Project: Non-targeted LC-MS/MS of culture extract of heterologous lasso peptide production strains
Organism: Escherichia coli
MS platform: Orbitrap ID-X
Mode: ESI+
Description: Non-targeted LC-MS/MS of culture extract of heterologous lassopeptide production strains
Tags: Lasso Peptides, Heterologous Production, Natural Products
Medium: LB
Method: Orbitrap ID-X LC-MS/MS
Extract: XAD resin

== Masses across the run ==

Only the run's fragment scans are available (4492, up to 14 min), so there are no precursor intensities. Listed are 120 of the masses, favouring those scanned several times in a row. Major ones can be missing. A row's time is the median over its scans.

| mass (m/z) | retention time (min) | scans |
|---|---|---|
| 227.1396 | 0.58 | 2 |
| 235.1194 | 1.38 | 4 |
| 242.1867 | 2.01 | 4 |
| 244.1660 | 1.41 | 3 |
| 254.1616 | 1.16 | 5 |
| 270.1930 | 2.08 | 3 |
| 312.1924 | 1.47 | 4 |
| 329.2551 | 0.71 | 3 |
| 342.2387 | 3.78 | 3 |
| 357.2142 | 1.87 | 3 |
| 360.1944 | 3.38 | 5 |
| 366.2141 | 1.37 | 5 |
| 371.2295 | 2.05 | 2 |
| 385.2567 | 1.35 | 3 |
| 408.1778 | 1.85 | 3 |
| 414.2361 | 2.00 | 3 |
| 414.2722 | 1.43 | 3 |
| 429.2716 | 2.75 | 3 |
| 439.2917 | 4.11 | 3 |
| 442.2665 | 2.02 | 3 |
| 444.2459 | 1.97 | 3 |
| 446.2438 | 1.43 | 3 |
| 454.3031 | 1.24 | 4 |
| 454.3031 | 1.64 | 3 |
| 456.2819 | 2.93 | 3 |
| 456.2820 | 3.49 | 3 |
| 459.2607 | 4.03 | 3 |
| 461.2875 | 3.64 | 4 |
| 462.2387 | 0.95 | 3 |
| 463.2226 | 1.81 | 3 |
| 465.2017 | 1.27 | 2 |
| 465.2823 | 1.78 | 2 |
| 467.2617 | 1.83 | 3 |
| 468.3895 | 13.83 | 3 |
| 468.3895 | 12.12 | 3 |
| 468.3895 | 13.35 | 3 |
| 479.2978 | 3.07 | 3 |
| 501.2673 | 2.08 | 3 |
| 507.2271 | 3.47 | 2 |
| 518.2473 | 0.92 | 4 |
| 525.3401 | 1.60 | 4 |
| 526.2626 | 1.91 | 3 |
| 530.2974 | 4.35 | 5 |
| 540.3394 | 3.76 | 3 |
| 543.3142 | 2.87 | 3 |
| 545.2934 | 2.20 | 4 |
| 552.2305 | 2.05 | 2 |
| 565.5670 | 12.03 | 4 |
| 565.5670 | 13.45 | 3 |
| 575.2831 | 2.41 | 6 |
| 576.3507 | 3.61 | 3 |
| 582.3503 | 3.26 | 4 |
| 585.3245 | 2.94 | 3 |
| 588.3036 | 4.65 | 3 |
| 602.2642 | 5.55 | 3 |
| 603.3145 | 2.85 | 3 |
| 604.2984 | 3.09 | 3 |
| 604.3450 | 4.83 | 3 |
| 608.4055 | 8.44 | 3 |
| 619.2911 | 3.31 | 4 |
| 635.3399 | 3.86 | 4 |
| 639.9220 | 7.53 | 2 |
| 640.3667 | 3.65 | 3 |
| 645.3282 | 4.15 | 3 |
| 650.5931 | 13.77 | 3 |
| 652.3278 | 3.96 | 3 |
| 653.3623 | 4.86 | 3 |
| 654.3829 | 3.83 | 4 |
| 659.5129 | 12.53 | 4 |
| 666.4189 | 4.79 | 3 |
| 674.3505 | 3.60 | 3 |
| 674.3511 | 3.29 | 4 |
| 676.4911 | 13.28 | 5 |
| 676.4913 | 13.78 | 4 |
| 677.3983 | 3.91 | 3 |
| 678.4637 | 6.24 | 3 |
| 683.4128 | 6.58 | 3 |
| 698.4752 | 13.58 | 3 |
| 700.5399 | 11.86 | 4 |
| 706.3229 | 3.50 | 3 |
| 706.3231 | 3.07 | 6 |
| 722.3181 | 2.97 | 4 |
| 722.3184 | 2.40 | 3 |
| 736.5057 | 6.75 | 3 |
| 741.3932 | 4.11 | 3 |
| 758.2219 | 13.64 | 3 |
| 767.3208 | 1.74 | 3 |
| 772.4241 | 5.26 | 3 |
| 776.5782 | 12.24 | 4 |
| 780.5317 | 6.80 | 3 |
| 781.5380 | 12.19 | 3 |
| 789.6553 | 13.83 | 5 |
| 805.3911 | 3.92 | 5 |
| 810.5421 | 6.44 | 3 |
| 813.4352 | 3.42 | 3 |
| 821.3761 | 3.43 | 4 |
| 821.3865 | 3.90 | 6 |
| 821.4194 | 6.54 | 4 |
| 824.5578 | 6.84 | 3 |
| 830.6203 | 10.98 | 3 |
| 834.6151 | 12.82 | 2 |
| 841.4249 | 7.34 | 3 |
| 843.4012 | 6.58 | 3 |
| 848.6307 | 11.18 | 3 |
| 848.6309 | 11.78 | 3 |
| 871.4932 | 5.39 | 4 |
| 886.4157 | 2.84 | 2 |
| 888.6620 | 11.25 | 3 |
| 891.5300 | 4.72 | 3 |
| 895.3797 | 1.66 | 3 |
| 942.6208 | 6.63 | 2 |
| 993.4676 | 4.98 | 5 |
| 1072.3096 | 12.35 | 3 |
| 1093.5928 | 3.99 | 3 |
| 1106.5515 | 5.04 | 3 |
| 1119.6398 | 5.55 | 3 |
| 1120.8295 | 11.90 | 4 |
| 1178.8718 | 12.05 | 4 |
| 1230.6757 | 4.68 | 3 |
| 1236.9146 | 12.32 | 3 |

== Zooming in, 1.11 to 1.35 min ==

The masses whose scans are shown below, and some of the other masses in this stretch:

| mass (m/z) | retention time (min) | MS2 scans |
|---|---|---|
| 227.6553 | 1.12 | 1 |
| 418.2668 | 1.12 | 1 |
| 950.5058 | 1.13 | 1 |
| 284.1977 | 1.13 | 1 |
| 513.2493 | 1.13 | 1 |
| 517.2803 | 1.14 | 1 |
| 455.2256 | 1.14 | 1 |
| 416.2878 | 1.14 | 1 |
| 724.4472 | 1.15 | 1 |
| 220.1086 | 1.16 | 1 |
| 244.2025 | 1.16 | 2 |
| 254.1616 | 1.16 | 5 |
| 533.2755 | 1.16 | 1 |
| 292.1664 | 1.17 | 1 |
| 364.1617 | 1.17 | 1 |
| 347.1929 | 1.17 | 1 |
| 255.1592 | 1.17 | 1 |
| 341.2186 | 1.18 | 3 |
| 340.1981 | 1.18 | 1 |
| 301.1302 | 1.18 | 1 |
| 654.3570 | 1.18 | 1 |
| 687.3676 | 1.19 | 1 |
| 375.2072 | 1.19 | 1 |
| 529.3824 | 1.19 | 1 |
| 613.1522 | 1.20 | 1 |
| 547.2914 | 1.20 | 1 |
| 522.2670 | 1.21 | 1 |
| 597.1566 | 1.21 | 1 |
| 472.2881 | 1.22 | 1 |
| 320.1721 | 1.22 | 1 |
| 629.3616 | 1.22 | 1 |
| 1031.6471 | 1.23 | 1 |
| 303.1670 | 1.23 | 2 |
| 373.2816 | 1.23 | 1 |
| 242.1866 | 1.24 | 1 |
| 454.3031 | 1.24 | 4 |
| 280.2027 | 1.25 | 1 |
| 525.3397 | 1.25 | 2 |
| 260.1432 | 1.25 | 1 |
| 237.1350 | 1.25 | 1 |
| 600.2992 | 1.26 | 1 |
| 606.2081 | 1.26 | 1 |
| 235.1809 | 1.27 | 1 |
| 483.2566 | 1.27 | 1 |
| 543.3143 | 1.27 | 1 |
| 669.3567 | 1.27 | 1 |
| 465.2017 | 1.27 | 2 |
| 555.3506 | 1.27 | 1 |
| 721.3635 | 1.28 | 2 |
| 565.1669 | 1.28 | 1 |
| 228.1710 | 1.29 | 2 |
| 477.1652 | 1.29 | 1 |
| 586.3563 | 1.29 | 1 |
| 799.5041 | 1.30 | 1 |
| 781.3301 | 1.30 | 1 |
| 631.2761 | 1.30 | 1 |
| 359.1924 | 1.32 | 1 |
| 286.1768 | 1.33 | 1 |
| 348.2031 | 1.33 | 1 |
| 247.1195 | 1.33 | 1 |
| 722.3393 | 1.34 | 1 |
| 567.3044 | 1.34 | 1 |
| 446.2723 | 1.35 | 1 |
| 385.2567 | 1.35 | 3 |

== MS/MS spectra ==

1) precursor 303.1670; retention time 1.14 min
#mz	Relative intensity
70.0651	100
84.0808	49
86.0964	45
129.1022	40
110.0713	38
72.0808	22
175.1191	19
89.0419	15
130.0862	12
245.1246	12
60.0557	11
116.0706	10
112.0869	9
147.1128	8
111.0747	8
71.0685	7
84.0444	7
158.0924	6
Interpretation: Fragment formulas: 86.0964 C5H12N+, 84.0808 C5H10N+, 70.0651 C4H8N+. Likely formula C12H22N4O5 ([M+H]+, ion C12H23N4O5+).

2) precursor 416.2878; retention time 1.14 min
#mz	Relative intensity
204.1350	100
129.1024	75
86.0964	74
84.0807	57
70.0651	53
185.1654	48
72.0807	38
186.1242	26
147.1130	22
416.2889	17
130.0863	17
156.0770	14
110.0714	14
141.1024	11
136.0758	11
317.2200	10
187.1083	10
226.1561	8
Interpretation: Peaks explained: 204.1350 C8H18N3O3+, 129.1024 C6H13N2O+, 86.0964 C5H12N+, 84.0807 C5H10N+. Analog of leucylvalyllysine (CC(C)CC(N)C(=O)NC(C(=O)NC(CCCCN)C(=O)O)C(C)C); mass difference +57.0215, +C2H3NO. 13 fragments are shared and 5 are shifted. That gives C19H37N5O5 ([M+H]+). The scaffold is a hypothesis.

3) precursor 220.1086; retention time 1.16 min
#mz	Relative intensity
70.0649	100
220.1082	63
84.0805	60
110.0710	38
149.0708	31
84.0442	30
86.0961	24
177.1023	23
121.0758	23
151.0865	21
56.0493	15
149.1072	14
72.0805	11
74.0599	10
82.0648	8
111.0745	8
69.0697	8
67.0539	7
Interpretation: Assigned product ions: 110.0710 C5H8N3+, 84.0805 C5H10N+, 70.0649 C4H8N+. Tentative composition C11H14N3O2+.

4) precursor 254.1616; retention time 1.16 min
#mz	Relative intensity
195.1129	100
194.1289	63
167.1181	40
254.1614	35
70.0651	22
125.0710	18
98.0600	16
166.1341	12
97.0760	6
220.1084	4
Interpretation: Assigned ions: 195.1129 C10H15N2O2+, 194.1289 C10H16N3O+, 167.1181 C9H15N2O+. Ion formula C11H20N5O2+; adduct and structure open. Likely class: Carboxylic acids and derivatives.

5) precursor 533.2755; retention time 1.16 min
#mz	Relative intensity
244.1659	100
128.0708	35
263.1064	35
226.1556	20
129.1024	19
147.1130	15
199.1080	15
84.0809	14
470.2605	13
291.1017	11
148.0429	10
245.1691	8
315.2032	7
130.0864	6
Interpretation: Low-mass fragments fit 147.1130 C6H15N2O2+, 130.0864 C6H12NO2+, 129.1024 C6H13N2O+, 128.0708 C6H10NO2+, 84.0809 C5H10N+.

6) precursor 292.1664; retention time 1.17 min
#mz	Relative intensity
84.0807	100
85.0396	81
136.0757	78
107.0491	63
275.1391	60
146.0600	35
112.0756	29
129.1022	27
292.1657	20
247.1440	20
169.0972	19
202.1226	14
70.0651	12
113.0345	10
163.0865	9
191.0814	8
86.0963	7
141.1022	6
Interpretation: Fragments: 275.1391 C15H19N2O3+, 146.0600 C9H8NO+, 136.0757 C8H10NO+, 107.0491 C7H7O+, 85.0396 C3H5N2O+, 84.0807 C5H10N+. Ion formula C15H22N3O3+; adduct and structure open. Likely class: Carboxylic acids and derivatives.

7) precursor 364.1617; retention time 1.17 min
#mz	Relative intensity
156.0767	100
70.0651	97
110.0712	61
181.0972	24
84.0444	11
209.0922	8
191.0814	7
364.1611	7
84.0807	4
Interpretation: Assigned product ions: 209.0922 C10H13N2O3+, 181.0972 C9H13N2O2+, 156.0767 C6H10N3O2+, 110.0712 C5H8N3+, 84.0444 C4H6NO+, 70.0651 C4H8N+. Likely formula C16H21N5O5 ([M+H]+, ion C16H22N5O5+). Likely class: Polypeptides.
Ranked candidates: 17% O=C1CCC(C(=O)N2CCCC2C(=O)NC(Cc2cnc[nH]2)C(=O)O)N1 as [M+H]+ (in silico); 8% NC(CCC(=O)O)C(=O)N1CCCC1C(=O)NC(Cc1cnc[nH]1)C(=O)O as [M+H-H2O]+; 3% O=C1CCC(C(=O)NC(CC2C=NC=N2)C(=O)N2CCCC2C(=O)O)N1 as [M+H]+; 72% other

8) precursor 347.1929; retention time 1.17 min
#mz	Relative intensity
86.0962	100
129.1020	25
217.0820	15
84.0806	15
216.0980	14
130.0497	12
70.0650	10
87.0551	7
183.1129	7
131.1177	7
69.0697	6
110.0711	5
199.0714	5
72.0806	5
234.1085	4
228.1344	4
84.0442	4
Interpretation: Fragment formulas: 217.0820 C8H13N2O5+, 129.1020 C6H13N2O+, 86.0962 C5H12N+. [M+H]+ of C14H26N4O6; a weak lead is Ile-Asn-Thr, CCC(C)C(N)C(=O)NC(CC(N)=O)C(=O)NC(C(=O)O)C(C)O or something close to it. Likely class: Polypeptides.
Ranked candidates for C14H26N4O6 [M+H]+: 42% Ile-Asn-Thr, CCC(C)C(N)C(=O)NC(CC(N)=O)C(=O)NC(C(=O)O)C(C)O; 7% Leu-Asn-Thr, CC(C)CC(N)C(=O)NC(CC(N)=O)C(=O)NC(C(=O)O)C(C)O; 51% other

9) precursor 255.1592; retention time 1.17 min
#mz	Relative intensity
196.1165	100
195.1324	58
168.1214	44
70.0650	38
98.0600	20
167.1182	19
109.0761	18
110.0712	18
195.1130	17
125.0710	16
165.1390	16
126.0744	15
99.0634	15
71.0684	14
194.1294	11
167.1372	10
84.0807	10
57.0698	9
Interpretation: Low-mass fragments fit 165.1390 C10H17N2+, 110.0712 C5H8N3+, 109.0761 C6H9N2+, 84.0807 C5H10N+, 70.0650 C4H8N+. Often a marker: 110.0712 (histidine immonium), 70.0650 (proline immonium); isomers are possible.

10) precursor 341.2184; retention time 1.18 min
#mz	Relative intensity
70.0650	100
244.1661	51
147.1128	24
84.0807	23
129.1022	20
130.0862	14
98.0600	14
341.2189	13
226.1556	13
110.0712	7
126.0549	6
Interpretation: Marker ions: 70.0650 pyrrolinium (proline/pyrrolidine immonium). prolylprolyllysine, C16H28N4O4, [M+H]+, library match (level 2). SMILES NCCCCC(NC(=O)C1CCCN1C(=O)C1CCCN1)C(=O)O. Class: Organic Polymers / Polypeptides.

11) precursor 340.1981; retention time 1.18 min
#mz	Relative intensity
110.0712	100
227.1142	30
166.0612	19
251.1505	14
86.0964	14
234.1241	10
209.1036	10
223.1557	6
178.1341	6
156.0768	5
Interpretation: Peaks explained: 251.1505 C12H19N4O2+, 227.1142 C9H15N4O3+, 166.0612 C7H8N3O2+, 110.0712 C5H8N3+. Level 3: related to the [M+H]+ ion of Histidinyl-Isoleucine, CCC(C)C(NC(=O)C(N)Cc1cnc[nH]1)C(=O)O, with +C3H5NO (+71.0371 Da). 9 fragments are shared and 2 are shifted. That gives C15H25N5O4 ([M+H]+). Suggests an alanine-size residue added. The scaffold is a hypothesis.

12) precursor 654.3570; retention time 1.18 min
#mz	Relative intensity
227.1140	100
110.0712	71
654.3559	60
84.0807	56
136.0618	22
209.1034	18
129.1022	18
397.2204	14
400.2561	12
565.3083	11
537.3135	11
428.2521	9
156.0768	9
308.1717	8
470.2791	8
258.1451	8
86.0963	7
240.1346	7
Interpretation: Assigned product ions: 227.1140 C9H15N4O3+, 110.0712 C5H8N3+, 84.0807 C5H10N+. Likely formula C28H47N9O9 ([M+H]+, ion C28H48N9O9+). Likely class: Polypeptides.

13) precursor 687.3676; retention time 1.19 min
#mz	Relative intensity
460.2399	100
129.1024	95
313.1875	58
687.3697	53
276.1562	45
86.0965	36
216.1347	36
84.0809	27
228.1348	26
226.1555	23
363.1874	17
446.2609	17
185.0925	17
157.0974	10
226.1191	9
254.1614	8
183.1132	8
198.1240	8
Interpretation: Fragments: 460.2399 C19H34N5O8+, 228.1348 C10H18N3O3+, 216.1347 C9H18N3O3+, 129.1024 C6H13N2O+, 86.0965 C5H12N+, 84.0809 C5H10N+. Tentative composition C29H51N8O11+.

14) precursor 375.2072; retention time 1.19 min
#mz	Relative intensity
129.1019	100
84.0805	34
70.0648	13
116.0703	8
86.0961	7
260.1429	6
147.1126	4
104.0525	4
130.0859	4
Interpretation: Peaks explained: 260.1429 C11H22N3O2S+, 129.1019 C6H13N2O+, 116.0703 C5H10NO2+, 86.0961 C5H12N+, 84.0805 C5H10N+, 70.0648 C4H8N+. Likely formula C16H30N4O4S ([M+H]+, ion C16H31N4O4S+). Likely class: Carboxylic acids and derivatives.
Ranked candidates for C16H30N4O4S [M+H]+: 47% Met-Lys-Pro, CSCCC(N)C(=O)NC(CCCCN)C(=O)N1CCCC1C(=O)O; 4% Lys-Met-Pro, CSCCC(NC(=O)C(N)CCCCN)C(=O)N1CCCC1C(=O)O; 49% other

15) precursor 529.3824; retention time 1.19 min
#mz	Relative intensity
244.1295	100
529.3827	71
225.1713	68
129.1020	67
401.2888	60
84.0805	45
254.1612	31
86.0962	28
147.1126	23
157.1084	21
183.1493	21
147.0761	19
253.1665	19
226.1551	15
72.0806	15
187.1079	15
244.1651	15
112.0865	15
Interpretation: Tentative composition C24H49N8O5+.

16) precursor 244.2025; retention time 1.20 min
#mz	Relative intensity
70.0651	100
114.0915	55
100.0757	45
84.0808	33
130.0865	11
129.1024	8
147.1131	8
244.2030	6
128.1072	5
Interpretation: Peaks explained: 114.0915 C6H12NO+, 100.0757 C5H10NO+, 84.0808 C5H10N+, 70.0651 C4H8N+. Ion formula C12H26N3O2+; adduct and structure open.

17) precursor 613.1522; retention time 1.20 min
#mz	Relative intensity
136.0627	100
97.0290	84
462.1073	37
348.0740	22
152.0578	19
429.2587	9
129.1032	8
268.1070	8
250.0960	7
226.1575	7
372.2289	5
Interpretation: Assigned product ions: 129.1032 C6H13N2O+, 97.0290 C5H5O2+. Likely formula C20H25N10O11P ([M+H]+, ion C20H26N10O11P+). Likely class: Purine nucleotides.
Ranked candidates for C20H25N10O11P [M+H]+: 14% Nc1nc2c(ncn2C2OC(CO)C(OP(=O)(O)OCC3OC(n4cnc5c(N)ncnc54)C(O)C3O)C2O)c(=O)[nH]1; 10% Nc1nc2c(ncn2C2OC(CO)C(O)C2OP(=O)(O)OCC2OC(n3cnc4c(N)ncnc43)C(O)C2O)c(=O)[nH]1; 8% Nc1nc2c(ncn2C2OC(COP(=O)(O)OC3C(CO)OC(n4cnc5c(N)ncnc54)C3O)C(O)C2O)c(=O)[nH]1; 68% other

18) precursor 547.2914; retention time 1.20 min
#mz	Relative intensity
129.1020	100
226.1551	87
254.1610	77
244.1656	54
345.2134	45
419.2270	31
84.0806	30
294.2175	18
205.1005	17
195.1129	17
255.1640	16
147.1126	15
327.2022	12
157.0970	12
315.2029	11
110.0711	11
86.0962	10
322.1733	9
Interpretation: Assigned product ions: 254.1610 C11H20N5O2+, 226.1551 C11H20N3O2+, 129.1020 C6H13N2O+. Likely formula C23H42N6O7S ([M+H]+, ion C23H43N6O7S+).

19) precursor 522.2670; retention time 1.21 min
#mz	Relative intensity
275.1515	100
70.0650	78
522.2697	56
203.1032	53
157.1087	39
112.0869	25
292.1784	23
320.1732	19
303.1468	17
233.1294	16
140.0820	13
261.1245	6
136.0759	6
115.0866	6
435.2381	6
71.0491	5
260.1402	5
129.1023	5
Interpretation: Fragments: 233.1294 C13H17N2O2+, 157.1087 C6H13N4O+, 140.0820 C6H10N3O+, 136.0759 C8H10NO+, 112.0869 C5H10N3+, 70.0650 C4H8N+. Likely formula C23H35N7O7 ([M+H]+, ion C23H36N7O7+). Likely class: Polypeptides.
Ranked candidates for C23H35N7O7 [M+H]+: 17% N=C(N)NCCCC(N)C(=O)NC(Cc1ccc(O)cc1)C(=O)N1CCCC1C(=O)NC(CO)C(=O)O (in silico); 83% other

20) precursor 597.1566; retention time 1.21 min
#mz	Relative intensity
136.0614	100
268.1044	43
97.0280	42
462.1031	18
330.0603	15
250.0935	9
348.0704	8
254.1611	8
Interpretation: Assigned product ions: 136.0614 C5H6N5+, 97.0280 C5H5O2+. [M+H]+ of C20H25N10O10P; a weak lead is Nc1ncnc2c1ncn2C1OC(COP(=O)(O)OC2C(CO)OC(n3cnc4c(N)ncnc43)C2O)C(O)C1O or something close to it. Likely class: Purine nucleotides.
Ranked candidates for C20H25N10O10P [M+H]+: 32% Nc1ncnc2c1ncn2C1OC(COP(=O)(O)OC2C(CO)OC(n3cnc4c(N)ncnc43)C2O)C(O)C1O; 10% Nc1ncnc2c1ncn2C1OC(COP(=O)(O)OC2C(O)C(CO)OC2n2cnc3c(N)ncnc32)C(O)C1O; 4% Nc1ncnc2c1ncn2C1OC(COP(=O)(O)OCC2OC(n3cnc4c(N)ncnc43)C(O)C2O)C(O)C1O; 4% COC1OC(n2cnc3c(N)ncnc32)C(O)C1OP(=O)(O)OCC1OC(n2cnc3c(N)ncnc32)C(O)C1O; 50% other

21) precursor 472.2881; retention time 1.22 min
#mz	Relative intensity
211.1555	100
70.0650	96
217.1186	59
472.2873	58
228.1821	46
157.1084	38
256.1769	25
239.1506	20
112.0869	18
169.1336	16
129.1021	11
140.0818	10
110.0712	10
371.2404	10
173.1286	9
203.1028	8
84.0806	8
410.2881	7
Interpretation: Assigned ions: 217.1186 C9H17N2O4+, 211.1555 C10H19N4O+, 70.0650 C4H8N+. Likely formula C20H37N7O6 ([M+H]+, ion C20H38N7O6+).

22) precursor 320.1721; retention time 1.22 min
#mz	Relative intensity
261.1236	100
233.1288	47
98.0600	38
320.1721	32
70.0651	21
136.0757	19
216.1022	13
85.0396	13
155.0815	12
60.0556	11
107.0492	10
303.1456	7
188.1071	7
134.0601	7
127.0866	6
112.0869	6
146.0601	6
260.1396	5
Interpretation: Fragment formulas: 261.1236 C14H17N2O3+, 233.1288 C13H17N2O2+, 98.0600 C5H8NO+, 70.0651 C4H8N+. Ion formula C15H22N5O3+; adduct and structure open.

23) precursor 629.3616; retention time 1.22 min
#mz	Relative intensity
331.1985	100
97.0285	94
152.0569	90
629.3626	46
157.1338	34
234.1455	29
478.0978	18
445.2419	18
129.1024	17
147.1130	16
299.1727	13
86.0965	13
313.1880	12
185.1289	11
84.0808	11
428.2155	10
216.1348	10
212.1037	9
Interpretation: Low-mass fragments fit 157.1338 C8H17N2O+, 147.1130 C6H15N2O2+, 129.1024 C6H13N2O+, 97.0285 C5H5O2+, 86.0965 C5H12N+.

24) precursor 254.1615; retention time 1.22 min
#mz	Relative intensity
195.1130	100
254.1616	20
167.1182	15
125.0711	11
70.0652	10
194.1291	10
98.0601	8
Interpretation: Fragment formulas: 195.1130 C10H15N2O2+, 194.1291 C10H16N3O+, 167.1182 C9H15N2O+, 125.0711 C6H9N2O+, 98.0601 C5H8NO+, 70.0652 C4H8N+. Ion formula C11H20N5O2+; adduct and structure open. Likely class: Carboxylic acids and derivatives.

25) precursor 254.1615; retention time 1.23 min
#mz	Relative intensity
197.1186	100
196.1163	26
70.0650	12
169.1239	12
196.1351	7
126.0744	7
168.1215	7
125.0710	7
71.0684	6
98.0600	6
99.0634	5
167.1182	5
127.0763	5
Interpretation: Ion formula C11H20N5O2+; adduct and structure open. A better scan would help confirm this. Much of the strong signal is not assigned to this ion.

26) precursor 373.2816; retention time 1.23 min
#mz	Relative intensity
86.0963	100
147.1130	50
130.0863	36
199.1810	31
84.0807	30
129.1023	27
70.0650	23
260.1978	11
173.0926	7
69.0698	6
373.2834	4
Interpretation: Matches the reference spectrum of isoleucylisoleucyllysine. Formula C18H36N4O4, ion [M+H]+, structure CCC(C)C(N)C(=O)NC(C(=O)NC(CCCCN)C(=O)O)C(C)CC. No standard was run, so an isomer is possible. Class: Organic Polymers > Polypeptides.

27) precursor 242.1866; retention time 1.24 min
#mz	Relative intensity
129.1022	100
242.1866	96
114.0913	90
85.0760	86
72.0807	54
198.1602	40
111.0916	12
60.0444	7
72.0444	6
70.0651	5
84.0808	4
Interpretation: Fragments: 129.1022 C6H13N2O+, 114.0913 C6H12NO+, 85.0760 C4H9N2+. Tentative composition C12H24N3O2+.

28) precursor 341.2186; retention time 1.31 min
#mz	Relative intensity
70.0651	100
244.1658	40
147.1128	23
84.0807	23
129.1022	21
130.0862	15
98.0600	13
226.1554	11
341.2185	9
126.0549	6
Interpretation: Fragment formulas: 244.1658 C11H22N3O3+, 70.0651 C4H8N+. C16H28N4O4, seen as [M+H]+. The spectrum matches prolylprolyllysine, NCCCCC(NC(=O)C1CCCN1C(=O)C1CCCN1)C(=O)O (MSI level 2). Class: Organic Polymers / Polypeptides.

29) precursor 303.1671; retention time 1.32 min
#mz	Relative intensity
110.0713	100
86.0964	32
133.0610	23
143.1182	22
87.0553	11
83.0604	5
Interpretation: Assigned ions: 143.1182 C7H15N2O+, 133.0610 C4H9N2O3+, 110.0713 C5H8N3+, 86.0964 C5H12N+. Likely formula C12H22N4O5 ([M+H]+, ion C12H23N4O5+).

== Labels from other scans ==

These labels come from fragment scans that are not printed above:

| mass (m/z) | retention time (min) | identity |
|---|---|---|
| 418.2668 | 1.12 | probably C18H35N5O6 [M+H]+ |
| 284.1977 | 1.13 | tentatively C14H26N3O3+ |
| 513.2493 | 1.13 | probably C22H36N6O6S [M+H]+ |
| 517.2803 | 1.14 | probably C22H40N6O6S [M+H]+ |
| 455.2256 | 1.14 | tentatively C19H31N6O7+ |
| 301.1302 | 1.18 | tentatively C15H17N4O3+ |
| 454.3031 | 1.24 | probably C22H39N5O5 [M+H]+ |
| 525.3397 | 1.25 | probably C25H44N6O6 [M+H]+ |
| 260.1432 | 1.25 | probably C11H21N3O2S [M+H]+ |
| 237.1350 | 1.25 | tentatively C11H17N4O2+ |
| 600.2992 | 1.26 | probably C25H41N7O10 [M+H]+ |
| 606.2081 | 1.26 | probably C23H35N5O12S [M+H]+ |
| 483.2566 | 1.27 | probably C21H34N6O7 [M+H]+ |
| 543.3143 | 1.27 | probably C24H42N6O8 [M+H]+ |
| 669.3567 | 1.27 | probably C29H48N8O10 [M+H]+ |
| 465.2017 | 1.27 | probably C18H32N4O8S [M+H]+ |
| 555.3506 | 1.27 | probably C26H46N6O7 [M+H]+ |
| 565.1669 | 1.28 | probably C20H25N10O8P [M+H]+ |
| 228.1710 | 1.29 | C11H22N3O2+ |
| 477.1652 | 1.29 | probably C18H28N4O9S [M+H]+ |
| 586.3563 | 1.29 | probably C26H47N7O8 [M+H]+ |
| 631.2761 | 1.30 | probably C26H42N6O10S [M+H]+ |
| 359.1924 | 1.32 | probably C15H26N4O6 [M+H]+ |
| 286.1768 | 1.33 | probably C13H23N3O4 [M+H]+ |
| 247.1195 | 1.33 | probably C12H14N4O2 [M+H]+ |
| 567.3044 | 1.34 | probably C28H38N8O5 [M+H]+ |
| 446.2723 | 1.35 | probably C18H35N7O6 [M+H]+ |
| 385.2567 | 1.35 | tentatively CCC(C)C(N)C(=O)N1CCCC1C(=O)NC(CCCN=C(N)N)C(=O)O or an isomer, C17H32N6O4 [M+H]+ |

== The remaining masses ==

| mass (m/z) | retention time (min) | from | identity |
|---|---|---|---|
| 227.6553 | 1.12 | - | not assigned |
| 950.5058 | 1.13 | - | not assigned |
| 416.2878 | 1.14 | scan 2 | probably C19H37N5O5 [M+H]+ |
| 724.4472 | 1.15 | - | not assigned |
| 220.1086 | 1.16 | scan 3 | tentatively C11H14N3O2+ |
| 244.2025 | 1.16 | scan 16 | C12H26N3O2+ |
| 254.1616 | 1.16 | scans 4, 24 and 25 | C11H20N5O2+ |
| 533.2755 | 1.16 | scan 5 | not assigned |
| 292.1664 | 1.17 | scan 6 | C15H22N3O3+ |
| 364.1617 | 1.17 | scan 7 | probably C16H21N5O5 [M+H]+ |
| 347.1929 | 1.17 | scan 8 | tentatively Ile-Asn-Thr or an isomer, C14H26N4O6 [M+H]+ |
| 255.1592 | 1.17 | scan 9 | not assigned |
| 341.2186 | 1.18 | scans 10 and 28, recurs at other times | putatively prolylprolyllysine, C16H28N4O4 [M+H]+ (perhaps background, or a peak's tail) |
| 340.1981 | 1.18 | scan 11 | probably C15H25N5O4 [M+H]+ |
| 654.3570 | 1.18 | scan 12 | probably C28H47N9O9 [M+H]+ |
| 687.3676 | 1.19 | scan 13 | tentatively C29H51N8O11+ |
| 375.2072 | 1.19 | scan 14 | probably C16H30N4O4S [M+H]+ |
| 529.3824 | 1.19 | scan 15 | tentatively C24H49N8O5+ |
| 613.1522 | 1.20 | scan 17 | probably C20H25N10O11P [M+H]+ |
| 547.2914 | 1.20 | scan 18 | probably C23H42N6O7S [M+H]+ |
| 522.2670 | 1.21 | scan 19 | probably C23H35N7O7 [M+H]+ |
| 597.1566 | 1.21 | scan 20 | tentatively Nc1ncnc2c1ncn2C1OC(COP(=O)(O)OC2C(CO)OC(n3cnc4c(N)ncnc43)C2O)C(O)C1O or an isomer, C20H25N10O10P [M+H]+ |
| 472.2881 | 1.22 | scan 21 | probably C20H37N7O6 [M+H]+ |
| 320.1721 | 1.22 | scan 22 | C15H22N5O3+ |
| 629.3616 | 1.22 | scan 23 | not assigned |
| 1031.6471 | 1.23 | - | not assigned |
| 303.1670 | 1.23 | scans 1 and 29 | probably C12H22N4O5 [M+H]+ |
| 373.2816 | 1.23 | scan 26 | putatively isoleucylisoleucyllysine or an isomer, C18H36N4O4 [M+H]+ |
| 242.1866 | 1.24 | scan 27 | tentatively C12H24N3O2+ |
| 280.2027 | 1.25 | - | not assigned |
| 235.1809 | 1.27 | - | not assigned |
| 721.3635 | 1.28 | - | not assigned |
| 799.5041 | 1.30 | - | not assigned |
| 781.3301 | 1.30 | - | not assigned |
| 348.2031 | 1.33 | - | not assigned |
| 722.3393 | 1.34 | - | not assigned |